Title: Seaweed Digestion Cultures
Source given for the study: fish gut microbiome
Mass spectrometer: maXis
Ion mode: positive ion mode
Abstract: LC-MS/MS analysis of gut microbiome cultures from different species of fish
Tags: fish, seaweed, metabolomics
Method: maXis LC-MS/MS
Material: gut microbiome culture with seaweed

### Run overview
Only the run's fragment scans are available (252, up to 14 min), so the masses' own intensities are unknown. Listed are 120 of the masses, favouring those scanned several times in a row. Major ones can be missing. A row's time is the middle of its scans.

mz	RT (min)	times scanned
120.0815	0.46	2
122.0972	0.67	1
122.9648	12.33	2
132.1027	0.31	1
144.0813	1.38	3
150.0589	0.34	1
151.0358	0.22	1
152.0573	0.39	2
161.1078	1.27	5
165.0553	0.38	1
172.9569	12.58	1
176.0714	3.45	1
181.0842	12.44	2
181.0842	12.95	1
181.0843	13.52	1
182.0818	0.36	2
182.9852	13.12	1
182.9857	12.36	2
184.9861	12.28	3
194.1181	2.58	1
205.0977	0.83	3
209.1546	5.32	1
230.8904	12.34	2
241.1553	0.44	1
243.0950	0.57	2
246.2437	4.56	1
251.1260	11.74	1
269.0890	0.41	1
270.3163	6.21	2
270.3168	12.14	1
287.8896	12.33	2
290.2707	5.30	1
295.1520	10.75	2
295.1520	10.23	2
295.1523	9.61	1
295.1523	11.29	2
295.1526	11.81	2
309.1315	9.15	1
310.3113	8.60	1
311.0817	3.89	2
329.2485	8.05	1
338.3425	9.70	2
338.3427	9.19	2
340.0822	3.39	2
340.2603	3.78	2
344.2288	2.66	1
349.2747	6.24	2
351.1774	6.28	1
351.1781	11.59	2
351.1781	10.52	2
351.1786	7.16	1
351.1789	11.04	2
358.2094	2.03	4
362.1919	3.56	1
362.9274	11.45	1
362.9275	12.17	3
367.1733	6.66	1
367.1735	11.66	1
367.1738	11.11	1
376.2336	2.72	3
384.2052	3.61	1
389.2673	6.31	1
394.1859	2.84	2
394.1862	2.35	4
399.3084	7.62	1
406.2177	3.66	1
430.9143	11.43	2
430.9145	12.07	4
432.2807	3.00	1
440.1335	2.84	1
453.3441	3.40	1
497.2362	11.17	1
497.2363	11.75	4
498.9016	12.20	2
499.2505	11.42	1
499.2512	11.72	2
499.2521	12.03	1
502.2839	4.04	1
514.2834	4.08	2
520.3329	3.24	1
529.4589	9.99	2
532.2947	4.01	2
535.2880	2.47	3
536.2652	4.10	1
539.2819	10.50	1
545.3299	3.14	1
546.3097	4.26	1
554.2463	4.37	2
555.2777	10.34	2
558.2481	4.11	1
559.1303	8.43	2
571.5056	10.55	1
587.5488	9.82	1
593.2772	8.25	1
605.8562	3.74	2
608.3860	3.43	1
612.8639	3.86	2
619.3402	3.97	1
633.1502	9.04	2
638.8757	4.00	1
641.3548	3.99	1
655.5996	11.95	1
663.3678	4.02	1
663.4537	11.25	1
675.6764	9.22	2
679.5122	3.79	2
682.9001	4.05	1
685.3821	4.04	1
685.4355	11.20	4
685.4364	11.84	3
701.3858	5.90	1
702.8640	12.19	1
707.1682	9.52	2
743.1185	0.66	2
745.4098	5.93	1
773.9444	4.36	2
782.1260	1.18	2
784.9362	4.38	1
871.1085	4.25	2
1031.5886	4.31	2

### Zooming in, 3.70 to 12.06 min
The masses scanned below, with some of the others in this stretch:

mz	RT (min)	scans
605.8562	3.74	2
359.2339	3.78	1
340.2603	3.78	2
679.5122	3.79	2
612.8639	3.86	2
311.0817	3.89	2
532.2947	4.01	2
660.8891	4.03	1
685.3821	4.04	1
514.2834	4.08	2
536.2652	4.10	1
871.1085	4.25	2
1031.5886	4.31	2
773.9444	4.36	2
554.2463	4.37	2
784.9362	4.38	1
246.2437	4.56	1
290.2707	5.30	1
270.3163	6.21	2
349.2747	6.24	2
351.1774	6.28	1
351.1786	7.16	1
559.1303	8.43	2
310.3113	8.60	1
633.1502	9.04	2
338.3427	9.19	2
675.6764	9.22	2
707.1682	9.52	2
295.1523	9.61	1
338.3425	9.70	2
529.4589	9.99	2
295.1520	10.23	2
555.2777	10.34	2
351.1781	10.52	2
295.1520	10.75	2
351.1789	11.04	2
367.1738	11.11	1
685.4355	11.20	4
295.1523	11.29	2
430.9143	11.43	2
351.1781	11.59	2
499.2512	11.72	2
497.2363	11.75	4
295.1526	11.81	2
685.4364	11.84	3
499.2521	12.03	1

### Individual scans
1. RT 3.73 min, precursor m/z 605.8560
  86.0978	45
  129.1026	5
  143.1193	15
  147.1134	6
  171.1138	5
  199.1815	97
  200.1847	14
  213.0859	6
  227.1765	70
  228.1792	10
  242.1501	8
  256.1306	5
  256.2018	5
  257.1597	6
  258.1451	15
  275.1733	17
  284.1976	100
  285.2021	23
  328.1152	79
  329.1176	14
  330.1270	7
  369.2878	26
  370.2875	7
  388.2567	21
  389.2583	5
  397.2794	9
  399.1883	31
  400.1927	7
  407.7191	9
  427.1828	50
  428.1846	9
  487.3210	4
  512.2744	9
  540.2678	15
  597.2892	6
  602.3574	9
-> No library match. No formula scored well. By mass alone: 143.1193 C7H15N2O+, 86.0978 C5H12N+. Possible markers: 86.0978 (leucine or isoleucine immonium).

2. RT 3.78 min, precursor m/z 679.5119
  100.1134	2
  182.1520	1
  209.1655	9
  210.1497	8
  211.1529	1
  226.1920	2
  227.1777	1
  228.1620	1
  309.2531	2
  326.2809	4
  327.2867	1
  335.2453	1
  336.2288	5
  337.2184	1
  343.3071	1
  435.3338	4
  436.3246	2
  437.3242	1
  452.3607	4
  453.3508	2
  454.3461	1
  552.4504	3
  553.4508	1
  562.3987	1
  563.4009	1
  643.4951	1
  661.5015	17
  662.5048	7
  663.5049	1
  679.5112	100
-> Tentatively O=C1CCCCC(=O)NCCCCCCNC(=O)CCCCC(=O)NCCCCCCNC(=O)CCCCC(=O)NCCCCCCN1 (C36H66N6O6, [M+H]+). (p = 0.60).
Ranked candidates for C36H66N6O6 [M+H]+:
  O=C1CCCCC(=O)NCCCCCCNC(=O)CCCCC(=O)NCCCCCCNC(=O)CCCCC(=O)NCCCCCCN1: 0.60
  other: 0.40
Fragment ions:
  679.5112: C36H67N6O6+ precursor
  661.5015: C36H65N6O5+ (H2O lost)
  562.3987: C30H52N5O5+
  552.4504: C30H58N5O4+
  452.3607: C24H46N5O3+
  437.3242: C22H41N6O3+
  435.3338: C24H43N4O3+
  343.3071: C18H39N4O2+
  336.2288: C18H30N3O3+
  326.2809: C18H36N3O2+
  228.1620: C12H22NO3+
  227.1777: C12H23N2O2+
  226.1920: C12H24N3O+
  210.1497: C12H20NO2+
  209.1655: C12H21N2O+
  100.1134: C6H14N+

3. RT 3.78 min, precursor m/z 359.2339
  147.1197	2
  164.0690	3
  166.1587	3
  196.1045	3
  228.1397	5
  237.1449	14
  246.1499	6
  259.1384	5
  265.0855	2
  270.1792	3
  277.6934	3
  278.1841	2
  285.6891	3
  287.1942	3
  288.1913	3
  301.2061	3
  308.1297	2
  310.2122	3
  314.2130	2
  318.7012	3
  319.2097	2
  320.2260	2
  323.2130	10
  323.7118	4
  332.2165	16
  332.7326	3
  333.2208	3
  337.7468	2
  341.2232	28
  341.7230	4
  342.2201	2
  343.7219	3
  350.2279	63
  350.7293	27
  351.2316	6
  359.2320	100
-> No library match. No formula scored well. Precursor loses H2O to 341.2232, 2 H2O to 323.2130.

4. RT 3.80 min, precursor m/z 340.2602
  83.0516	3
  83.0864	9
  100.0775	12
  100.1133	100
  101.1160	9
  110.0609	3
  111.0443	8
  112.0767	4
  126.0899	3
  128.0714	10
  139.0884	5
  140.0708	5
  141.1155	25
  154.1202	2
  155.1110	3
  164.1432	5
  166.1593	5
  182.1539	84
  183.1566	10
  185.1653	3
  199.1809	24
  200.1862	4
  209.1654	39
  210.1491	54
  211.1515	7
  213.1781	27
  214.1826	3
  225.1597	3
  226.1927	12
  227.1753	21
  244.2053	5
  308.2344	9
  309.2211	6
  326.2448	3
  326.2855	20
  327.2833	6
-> Best ion formula, uncertain: C18H34N3O3+. (p = 0.61).
Ranked candidates for C18H33N3O3 [M+H]+:
  O=C1CCCCCNC(=O)CCCCC(=O)NCCCCCCN1 (in silico): 0.23
  other: 0.77
Fragment ions:
  308.2344: C17H30N3O2+ (CH4O lost)
  244.2053: C17H26N+
  227.1753: C12H23N2O2+
  226.1927: C12H24N3O+
  210.1491: C12H20NO2+
  209.1654: C12H21N2O+
  199.1809: C11H23N2O+
  182.1539: C11H20NO+
  166.1593: C11H20N+
  164.1432: C11H18N+
  140.0708: C7H10NO2+
  128.0714: C6H10NO2+
  111.0443: C6H7O2+
  100.1133: C6H14N+
  83.0864: C6H11+

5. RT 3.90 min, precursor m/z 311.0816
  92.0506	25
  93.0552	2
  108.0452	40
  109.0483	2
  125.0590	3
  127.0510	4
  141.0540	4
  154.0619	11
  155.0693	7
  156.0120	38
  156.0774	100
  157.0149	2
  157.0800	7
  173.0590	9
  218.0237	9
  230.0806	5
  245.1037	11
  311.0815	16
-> [M+H]+ of C12H14N4O4S, probably Sulfadimethoxine, COc1cc(NS(=O)(=O)c2ccc(N)cc2)nc(OC)n1. (p = 0.79). Class: Benzene and substituted derivatives.
Ranked candidates for C12H14N4O4S [M+H]+:
  Sulfadimethoxine, COc1cc(NS(=O)(=O)c2ccc(N)cc2)nc(OC)n1: 0.79
  sulphamoprine, COc1cc(OC)nc(NS(=O)(=O)c2ccc(N)cc2)n1: 0.09
  Sulfadoxine, COc1ncnc(NS(=O)(=O)c2ccc(N)cc2)c1OC: 0.05
  other: 0.07
Fragment ions:
  311.0815: C12H15N4O4S+ precursor
  245.1037: C12H13N4O2+ (H2O2S lost)
  218.0237: C6H8N3O4S+ (*S(=O)(=O)Nc1cc(OC)nc(OC)n1)
  156.0774: C6H10N3O2+ (*Nc1cc(OC)nc(OC)n1)
  156.0120: C6H6NO2S+ (*S(=O)(=O)c1ccc(N)cc1)
  154.0619: C6H8N3O2+ (*Nc1cc(OC)nc(OC)n1)
  108.0452: C6H6NO+
  92.0506: C6H6N+ (*c1ccc(N)cc1)

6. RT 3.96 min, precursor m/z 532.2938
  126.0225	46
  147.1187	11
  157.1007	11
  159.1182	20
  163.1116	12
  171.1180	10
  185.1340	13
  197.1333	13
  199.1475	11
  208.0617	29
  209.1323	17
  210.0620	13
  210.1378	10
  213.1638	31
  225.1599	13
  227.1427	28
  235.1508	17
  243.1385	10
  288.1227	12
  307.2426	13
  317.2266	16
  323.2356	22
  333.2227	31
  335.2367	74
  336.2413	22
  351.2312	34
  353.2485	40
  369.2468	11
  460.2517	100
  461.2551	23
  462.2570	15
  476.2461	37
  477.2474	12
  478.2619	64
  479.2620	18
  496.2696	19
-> C26H46NO8S+; most likely C26H45NO8S as [M+H]+. No structure assigned. (p = 0.85). Class: Steroids and steroid derivatives. A better scan would help confirm this.
Ranked candidates for C26H45NO8S [M+H]+:
  CC(CC(=O)NC(CO)CS(=O)(=O)O)C1CCC2C3C(O)CC4CC(O)CCC4(C)C3CC(O)C12C (in silico): 0.12
  CC(CC(=O)NCC(O)CS(=O)(=O)O)C1CCC2C3C(O)CC4CC(O)CCC4(C)C3CC(O)C12C (in silico): 0.06
  other: 0.82
Fragment ions:
  460.2517: C26H38NO4S+
  369.2468: C21H37O3S+
  353.2485: C24H33O2+
  351.2312: C24H31O2+
  335.2367: C24H31O+
  333.2227: C24H29O+
  317.2266: C24H29+
  307.2426: C23H31+
  288.1227: C16H18NO4+
  243.1385: C16H19O2+
  227.1427: C16H19O+
  213.1638: C16H21+
  210.0620: C6H12NO7+
  209.1323: C16H17+
  208.0617: C10H10NO4+
  197.1333: C15H17+
  185.1340: C14H17+
  171.1180: C13H15+
  163.1116: C11H15O+
  159.1182: C12H15+
  157.1007: C12H13+
  126.0225: C2H8NO3S+

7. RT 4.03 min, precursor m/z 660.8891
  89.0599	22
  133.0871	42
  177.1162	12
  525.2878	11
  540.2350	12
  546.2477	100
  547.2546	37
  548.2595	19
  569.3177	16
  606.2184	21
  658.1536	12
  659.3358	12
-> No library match. No formula scored well. By mass alone: 133.0871 C6H13O3+, 89.0599 C4H9O2+. Possible markers: 133.0871 (polyethylene glycol unit), 89.0599 (polyethylene glycol unit).

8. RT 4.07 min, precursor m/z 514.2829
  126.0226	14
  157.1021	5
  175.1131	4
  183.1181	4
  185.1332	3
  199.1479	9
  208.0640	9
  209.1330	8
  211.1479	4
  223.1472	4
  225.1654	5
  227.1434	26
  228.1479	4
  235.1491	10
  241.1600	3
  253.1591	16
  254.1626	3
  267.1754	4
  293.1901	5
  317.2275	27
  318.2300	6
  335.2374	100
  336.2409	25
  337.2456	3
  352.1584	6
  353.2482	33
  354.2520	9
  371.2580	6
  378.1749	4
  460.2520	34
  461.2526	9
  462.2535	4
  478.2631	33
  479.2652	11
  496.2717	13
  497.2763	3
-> Appears at about the same time as scan 6, and the two masses fit one molecule, C26H45NO8S, as [M+H]+ there and [M+H-H2O]+ here. Going by this scan only: [M+H]+ of C26H43NO7S, probably 7-oxo-taurodeoxycholate, CC(CCC(=O)NCCS(=O)(=O)O)C1CCC2C3C(=O)CC4CC(O)CCC4(C)C3CC(O)C12C. (p = 0.70). Class: Steroids and steroid derivatives.
Ranked candidates for C26H43NO7S [M+H]+:
  7-oxo-taurodeoxycholate, CC(CCC(=O)NCCS(=O)(=O)O)C1CCC2C3C(=O)CC4CC(O)CCC4(C)C3CC(O)C12C: 0.70
  other: 0.30
Fragment ions:
  496.2717: C26H42NO6S+ (H2O lost)
  478.2631: C26H40NO5S+ (2 H2O lost)
  460.2520: C26H38NO4S+ (3 H2O lost)
  371.2580: C24H35O3+
  353.2482: C24H33O2+
  352.1584: C18H26NO4S+
  335.2374: C24H31O+
  317.2275: C24H29+
  267.1754: C19H23O+
  253.1591: C18H21O+
  235.1491: C18H19+
  227.1434: C16H19O+
  225.1654: C17H21+
  209.1330: C16H17+
  208.0640: C7H14NO4S+ (*C(C)CCC(=O)NCCS(=O)(=O)O)
  199.1479: C15H19+
  183.1181: C14H15+
  157.1021: C12H13+
  126.0226: C2H8NO3S+

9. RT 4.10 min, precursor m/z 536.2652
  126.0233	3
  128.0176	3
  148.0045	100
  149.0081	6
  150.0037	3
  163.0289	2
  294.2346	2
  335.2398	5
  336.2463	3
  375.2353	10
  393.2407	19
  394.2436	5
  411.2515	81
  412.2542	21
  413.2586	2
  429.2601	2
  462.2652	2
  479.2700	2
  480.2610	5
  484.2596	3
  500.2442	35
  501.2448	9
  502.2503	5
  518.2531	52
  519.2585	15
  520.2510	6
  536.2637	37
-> Comes out with scan 8, and the two masses fit one molecule, C26H43NO7S, as [M+H]+ there and [M+Na]+ here. From this scan alone: Tentatively CC(CCC(=O)NCCS(=O)(=O)O)C1CCC2C3C(O)CC4CC(O)CCC4(C)C3CC(=O)C12C or a related isomer (C26H43NO7S, [M+Na]+). (p = 0.61).
Fragment ions:
  536.2637: C26H43NNaO7S+ precursor
  411.2515: C24H36NaO4+

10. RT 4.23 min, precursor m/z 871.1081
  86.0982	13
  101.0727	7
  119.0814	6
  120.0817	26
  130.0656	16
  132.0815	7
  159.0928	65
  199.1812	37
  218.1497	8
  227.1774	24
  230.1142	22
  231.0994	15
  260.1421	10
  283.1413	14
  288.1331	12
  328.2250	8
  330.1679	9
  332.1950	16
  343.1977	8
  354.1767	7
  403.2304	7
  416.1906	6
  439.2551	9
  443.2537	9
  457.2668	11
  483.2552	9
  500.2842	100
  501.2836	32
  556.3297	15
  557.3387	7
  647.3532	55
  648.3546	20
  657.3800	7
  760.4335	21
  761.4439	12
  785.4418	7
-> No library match. No formula scored well. By mass alone: 132.0815 C9H10N+, 130.0656 C9H8N+, 120.0817 C8H10N+, 119.0814 C4H11N2O2+. Possible markers: 130.0656 (indole methylene), 120.0817 (phenylalanine immonium).

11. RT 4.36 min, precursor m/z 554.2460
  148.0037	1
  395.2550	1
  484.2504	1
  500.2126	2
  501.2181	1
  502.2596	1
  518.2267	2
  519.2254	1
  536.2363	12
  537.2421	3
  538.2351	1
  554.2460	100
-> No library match. Candidate ion formulas, none certain: C23H40NO14+, score 0.78. If right, neutral C23H39NO14, [M+H]+. Under C23H40NO14+: fragments: 536.2363 C23H38NO13+, 518.2267 C23H36NO12+, 500.2126 C23H34NO11+. Precursor loses H2O to 536.2363, 2 H2O to 518.2267.

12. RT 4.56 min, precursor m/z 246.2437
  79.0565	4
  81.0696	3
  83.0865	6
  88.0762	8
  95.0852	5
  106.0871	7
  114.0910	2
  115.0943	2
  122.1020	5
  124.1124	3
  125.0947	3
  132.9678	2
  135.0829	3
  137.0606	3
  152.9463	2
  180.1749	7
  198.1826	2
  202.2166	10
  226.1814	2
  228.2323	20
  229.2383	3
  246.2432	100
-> Composition C14H32NO2+; not identified further. (p = 0.92).
Ranked candidates for C14H28O2 [M+NH4]+:
  Myristic acid, CCCCCCCCCCCCCC(=O)O: 0.23
  Methyl tridecanoate, CCCCCCCCCCCCC(=O)OC: 0.03
  other: 0.74
Fragment ions:
  246.2432: C14H32NO2+ precursor
  228.2323: C14H30NO+ (H2O lost)
  202.2166: C12H28NO+ (C2H4O lost)
  180.1749: C12H22N+
  124.1124: C8H14N+
  114.0910: C6H12NO+
  106.0871: C4H12NO2+
  95.0852: C7H11+
  88.0762: C4H10NO+
  83.0865: C6H11+
  81.0696: C6H9+

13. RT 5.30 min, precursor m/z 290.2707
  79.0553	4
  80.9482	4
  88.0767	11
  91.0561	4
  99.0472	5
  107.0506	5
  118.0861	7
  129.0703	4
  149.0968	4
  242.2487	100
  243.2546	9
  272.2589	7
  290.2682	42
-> Best ion formula, uncertain: C16H36NO3+. (p = 0.50).
Ranked candidates for C16H36NO3 [M]+:
  dodecyl-hydroxy-bis(2-hydroxyethyl)azanium, CCCCCCCCCCCC[N+](O)(CCO)CCO: 0.43
  other: 0.57
Fragment ions:
  290.2682: C16H36NO3+ precursor
  272.2589: C16H34NO2+ (H2O lost)
  242.2487: C15H32NO+ (CH4O2 lost)
  118.0861: C5H12NO2+
  88.0767: C4H10NO+
  79.0553: C6H7+

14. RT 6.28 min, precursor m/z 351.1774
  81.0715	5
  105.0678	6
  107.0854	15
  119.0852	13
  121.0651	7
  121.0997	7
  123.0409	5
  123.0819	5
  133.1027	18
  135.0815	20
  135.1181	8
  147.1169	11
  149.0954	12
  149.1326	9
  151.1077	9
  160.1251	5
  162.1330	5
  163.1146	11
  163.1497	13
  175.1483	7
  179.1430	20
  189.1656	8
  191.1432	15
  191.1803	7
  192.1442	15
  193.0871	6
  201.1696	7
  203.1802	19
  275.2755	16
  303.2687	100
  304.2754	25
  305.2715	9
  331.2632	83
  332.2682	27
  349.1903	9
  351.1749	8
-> Best ion formula, uncertain: C17H28NaO6+. This spectrum alone may not be enough to confirm it. Much of the strong signal is not assigned to this ion.

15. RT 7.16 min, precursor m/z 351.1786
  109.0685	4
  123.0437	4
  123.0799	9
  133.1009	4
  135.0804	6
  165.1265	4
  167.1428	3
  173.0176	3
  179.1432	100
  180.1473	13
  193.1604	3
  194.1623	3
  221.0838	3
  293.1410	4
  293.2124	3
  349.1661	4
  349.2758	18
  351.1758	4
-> Best ion formula, uncertain: C17H28NaO6+. This spectrum alone may not be enough to confirm it. (p = 0.73).
Fragment ions:
  351.1758: C17H28NaO6+ precursor
  179.1432: C12H19O+
  165.1265: C9H18NaO+
  135.0804: C9H11O+
  123.0799: C8H11O+
  123.0437: C7H7O2+

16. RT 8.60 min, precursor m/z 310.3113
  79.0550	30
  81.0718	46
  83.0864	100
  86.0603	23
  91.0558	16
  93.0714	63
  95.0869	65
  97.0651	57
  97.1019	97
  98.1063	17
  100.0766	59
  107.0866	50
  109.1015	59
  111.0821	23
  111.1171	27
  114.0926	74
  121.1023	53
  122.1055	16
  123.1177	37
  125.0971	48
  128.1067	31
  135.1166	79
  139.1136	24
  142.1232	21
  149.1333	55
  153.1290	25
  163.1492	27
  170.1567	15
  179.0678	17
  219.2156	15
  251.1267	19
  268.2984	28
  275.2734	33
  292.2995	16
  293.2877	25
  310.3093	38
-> C20H40NO+; most likely C20H39NO as [M+H]+. No structure assigned. (p = 0.79).
Fragment ions:
  310.3093: C20H40NO+ precursor
  292.2995: C20H38N+ (H2O lost)
  275.2734: C20H35+ (H2O + NH3 lost)
  163.1492: C12H19+
  153.1290: C10H17O+
  149.1333: C11H17+
  142.1232: C8H16NO+
  135.1166: C10H15+
  128.1067: C7H14NO+
  125.0971: C8H13O+
  123.1177: C9H15+
  121.1023: C9H13+
  114.0926: C6H12NO+
  111.1171: C8H15+
  109.1015: C8H13+
  107.0866: C8H11+
  100.0766: C5H10NO+
  97.1019: C7H13+
  97.0651: C6H9O+
  95.0869: C7H11+
  93.0714: C7H9+
  86.0603: C4H8NO+
  83.0864: C6H11+
  79.0550: C6H7+

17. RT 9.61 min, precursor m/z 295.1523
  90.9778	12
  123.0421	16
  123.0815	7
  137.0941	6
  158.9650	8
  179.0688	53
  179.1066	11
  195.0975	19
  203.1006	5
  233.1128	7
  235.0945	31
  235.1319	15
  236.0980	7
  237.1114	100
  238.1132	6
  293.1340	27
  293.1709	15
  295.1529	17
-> Best ion formula, uncertain: C14H24NaO5+. (p = 0.80).
Ranked candidates for C14H24O5 [M+Na]+:
  1,2-bis[(4S)-2,2-dimethyl-1,3-dioxolan-4-yl]but-3-en-2-ol, C=CC(O)(CC1COC(C)(C)O1)C1COC(C)(C)O1: 0.16
  other: 0.84
Fragment ions:
  295.1529: C14H24NaO5+ precursor
  237.1114: C11H18NaO4+ (C3H6O lost)
  235.1319: C12H20NaO3+ (C2H4O2 lost)
  235.0945: C11H16NaO4+ (C3H8O lost)
  179.1066: C11H15O2+
  179.0688: C8H12NaO3+
  137.0941: C7H14NaO+
  123.0815: C8H11O+
  123.0421: C5H8NaO2+

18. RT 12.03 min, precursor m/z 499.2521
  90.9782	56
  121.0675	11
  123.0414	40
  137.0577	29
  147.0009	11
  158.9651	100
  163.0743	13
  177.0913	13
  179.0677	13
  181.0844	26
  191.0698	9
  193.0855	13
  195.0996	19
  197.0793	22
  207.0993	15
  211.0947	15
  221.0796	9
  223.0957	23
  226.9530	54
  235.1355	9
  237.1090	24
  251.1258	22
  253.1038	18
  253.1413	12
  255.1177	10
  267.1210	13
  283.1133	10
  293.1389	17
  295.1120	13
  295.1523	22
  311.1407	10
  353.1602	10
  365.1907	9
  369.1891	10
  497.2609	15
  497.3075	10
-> Best ion formula, uncertain: C23H40NaO10+. (p = 0.75).
Fragment ions:
  369.1891: C17H30NaO7+
  353.1602: C16H26NaO7+
  295.1523: C14H24NaO5+
  293.1389: C14H22NaO5+
  267.1210: C12H20NaO5+
  255.1177: C20H15+
  253.1413: C12H22NaO4+
  253.1038: C20H13+
  251.1258: C12H20NaO4+
  223.0957: C10H16NaO4+
  221.0796: C10H14NaO4+
  211.0947: C9H16NaO4+
  207.0993: C10H16NaO3+
  197.0793: C8H14NaO4+
  195.0996: C9H16NaO3+
  181.0844: C8H14NaO3+
  179.0677: C8H12NaO3+
  177.0913: C11H13O2+
  163.0743: C8H12NaO2+
  137.0577: C6H10NaO2+
  123.0414: C5H8NaO2+

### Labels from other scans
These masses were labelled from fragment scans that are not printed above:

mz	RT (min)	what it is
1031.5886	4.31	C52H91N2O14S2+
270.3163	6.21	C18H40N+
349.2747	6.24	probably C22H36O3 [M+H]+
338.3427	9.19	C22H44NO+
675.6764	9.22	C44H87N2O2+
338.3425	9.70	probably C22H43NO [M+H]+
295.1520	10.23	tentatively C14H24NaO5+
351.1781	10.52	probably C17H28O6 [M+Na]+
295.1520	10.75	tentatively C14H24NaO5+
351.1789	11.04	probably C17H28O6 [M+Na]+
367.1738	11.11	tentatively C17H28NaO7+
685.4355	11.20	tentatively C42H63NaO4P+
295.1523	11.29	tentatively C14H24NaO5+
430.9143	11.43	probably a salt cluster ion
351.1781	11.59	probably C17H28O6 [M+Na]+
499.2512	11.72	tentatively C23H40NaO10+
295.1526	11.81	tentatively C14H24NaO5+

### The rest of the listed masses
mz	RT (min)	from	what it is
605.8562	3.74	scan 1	unlabelled
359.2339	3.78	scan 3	unlabelled
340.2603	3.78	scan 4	tentatively C18H34N3O3+
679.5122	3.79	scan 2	tentatively O=C1CCCCC(=O)NCCCCCCNC(=O)CCCCC(=O)NCCCCCCNC(=O)CCCCC(=O)NCCCCCCN1, C36H66N6O6 [M+H]+, usually a lab contaminant
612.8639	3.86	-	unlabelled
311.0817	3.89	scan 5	likely Sulfadimethoxine, C12H14N4O4S [M+H]+, often an added standard
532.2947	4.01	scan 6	probably C26H45NO8S [M+H]+
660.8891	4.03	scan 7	unlabelled
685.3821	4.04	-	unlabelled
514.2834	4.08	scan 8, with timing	likely 7-oxo-taurodeoxycholate, C26H43NO7S [M+H]+, though it may just be [M+H-H2O]+ of the molecule that gives 532.2947 (C26H45NO8S)
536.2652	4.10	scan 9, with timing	tentatively CC(CCC(=O)NCCS(=O)(=O)O)C1CCC2C3C(O)CC4CC(O)CCC4(C)C3CC(=O)C12C or an isomer, C26H43NO7S [M+Na]+, though it may just be [M+Na]+ of the molecule that gives 514.2834 (likely 7-oxo-taurodeoxycholate)
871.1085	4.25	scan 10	unlabelled
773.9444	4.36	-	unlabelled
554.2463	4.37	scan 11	unlabelled
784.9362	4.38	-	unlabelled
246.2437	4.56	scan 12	C14H32NO2+
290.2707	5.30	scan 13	tentatively C16H36NO3+
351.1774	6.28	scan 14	tentatively C17H28NaO6+ (the spectrum may be mixed)
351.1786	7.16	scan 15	tentatively C17H28NaO6+
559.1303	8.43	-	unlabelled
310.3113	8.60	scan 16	probably C20H39NO [M+H]+
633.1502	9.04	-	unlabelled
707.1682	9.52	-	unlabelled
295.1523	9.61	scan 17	tentatively C14H24NaO5+
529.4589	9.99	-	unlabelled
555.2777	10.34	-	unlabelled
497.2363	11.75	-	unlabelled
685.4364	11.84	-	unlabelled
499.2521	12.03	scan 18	tentatively C23H40NaO10+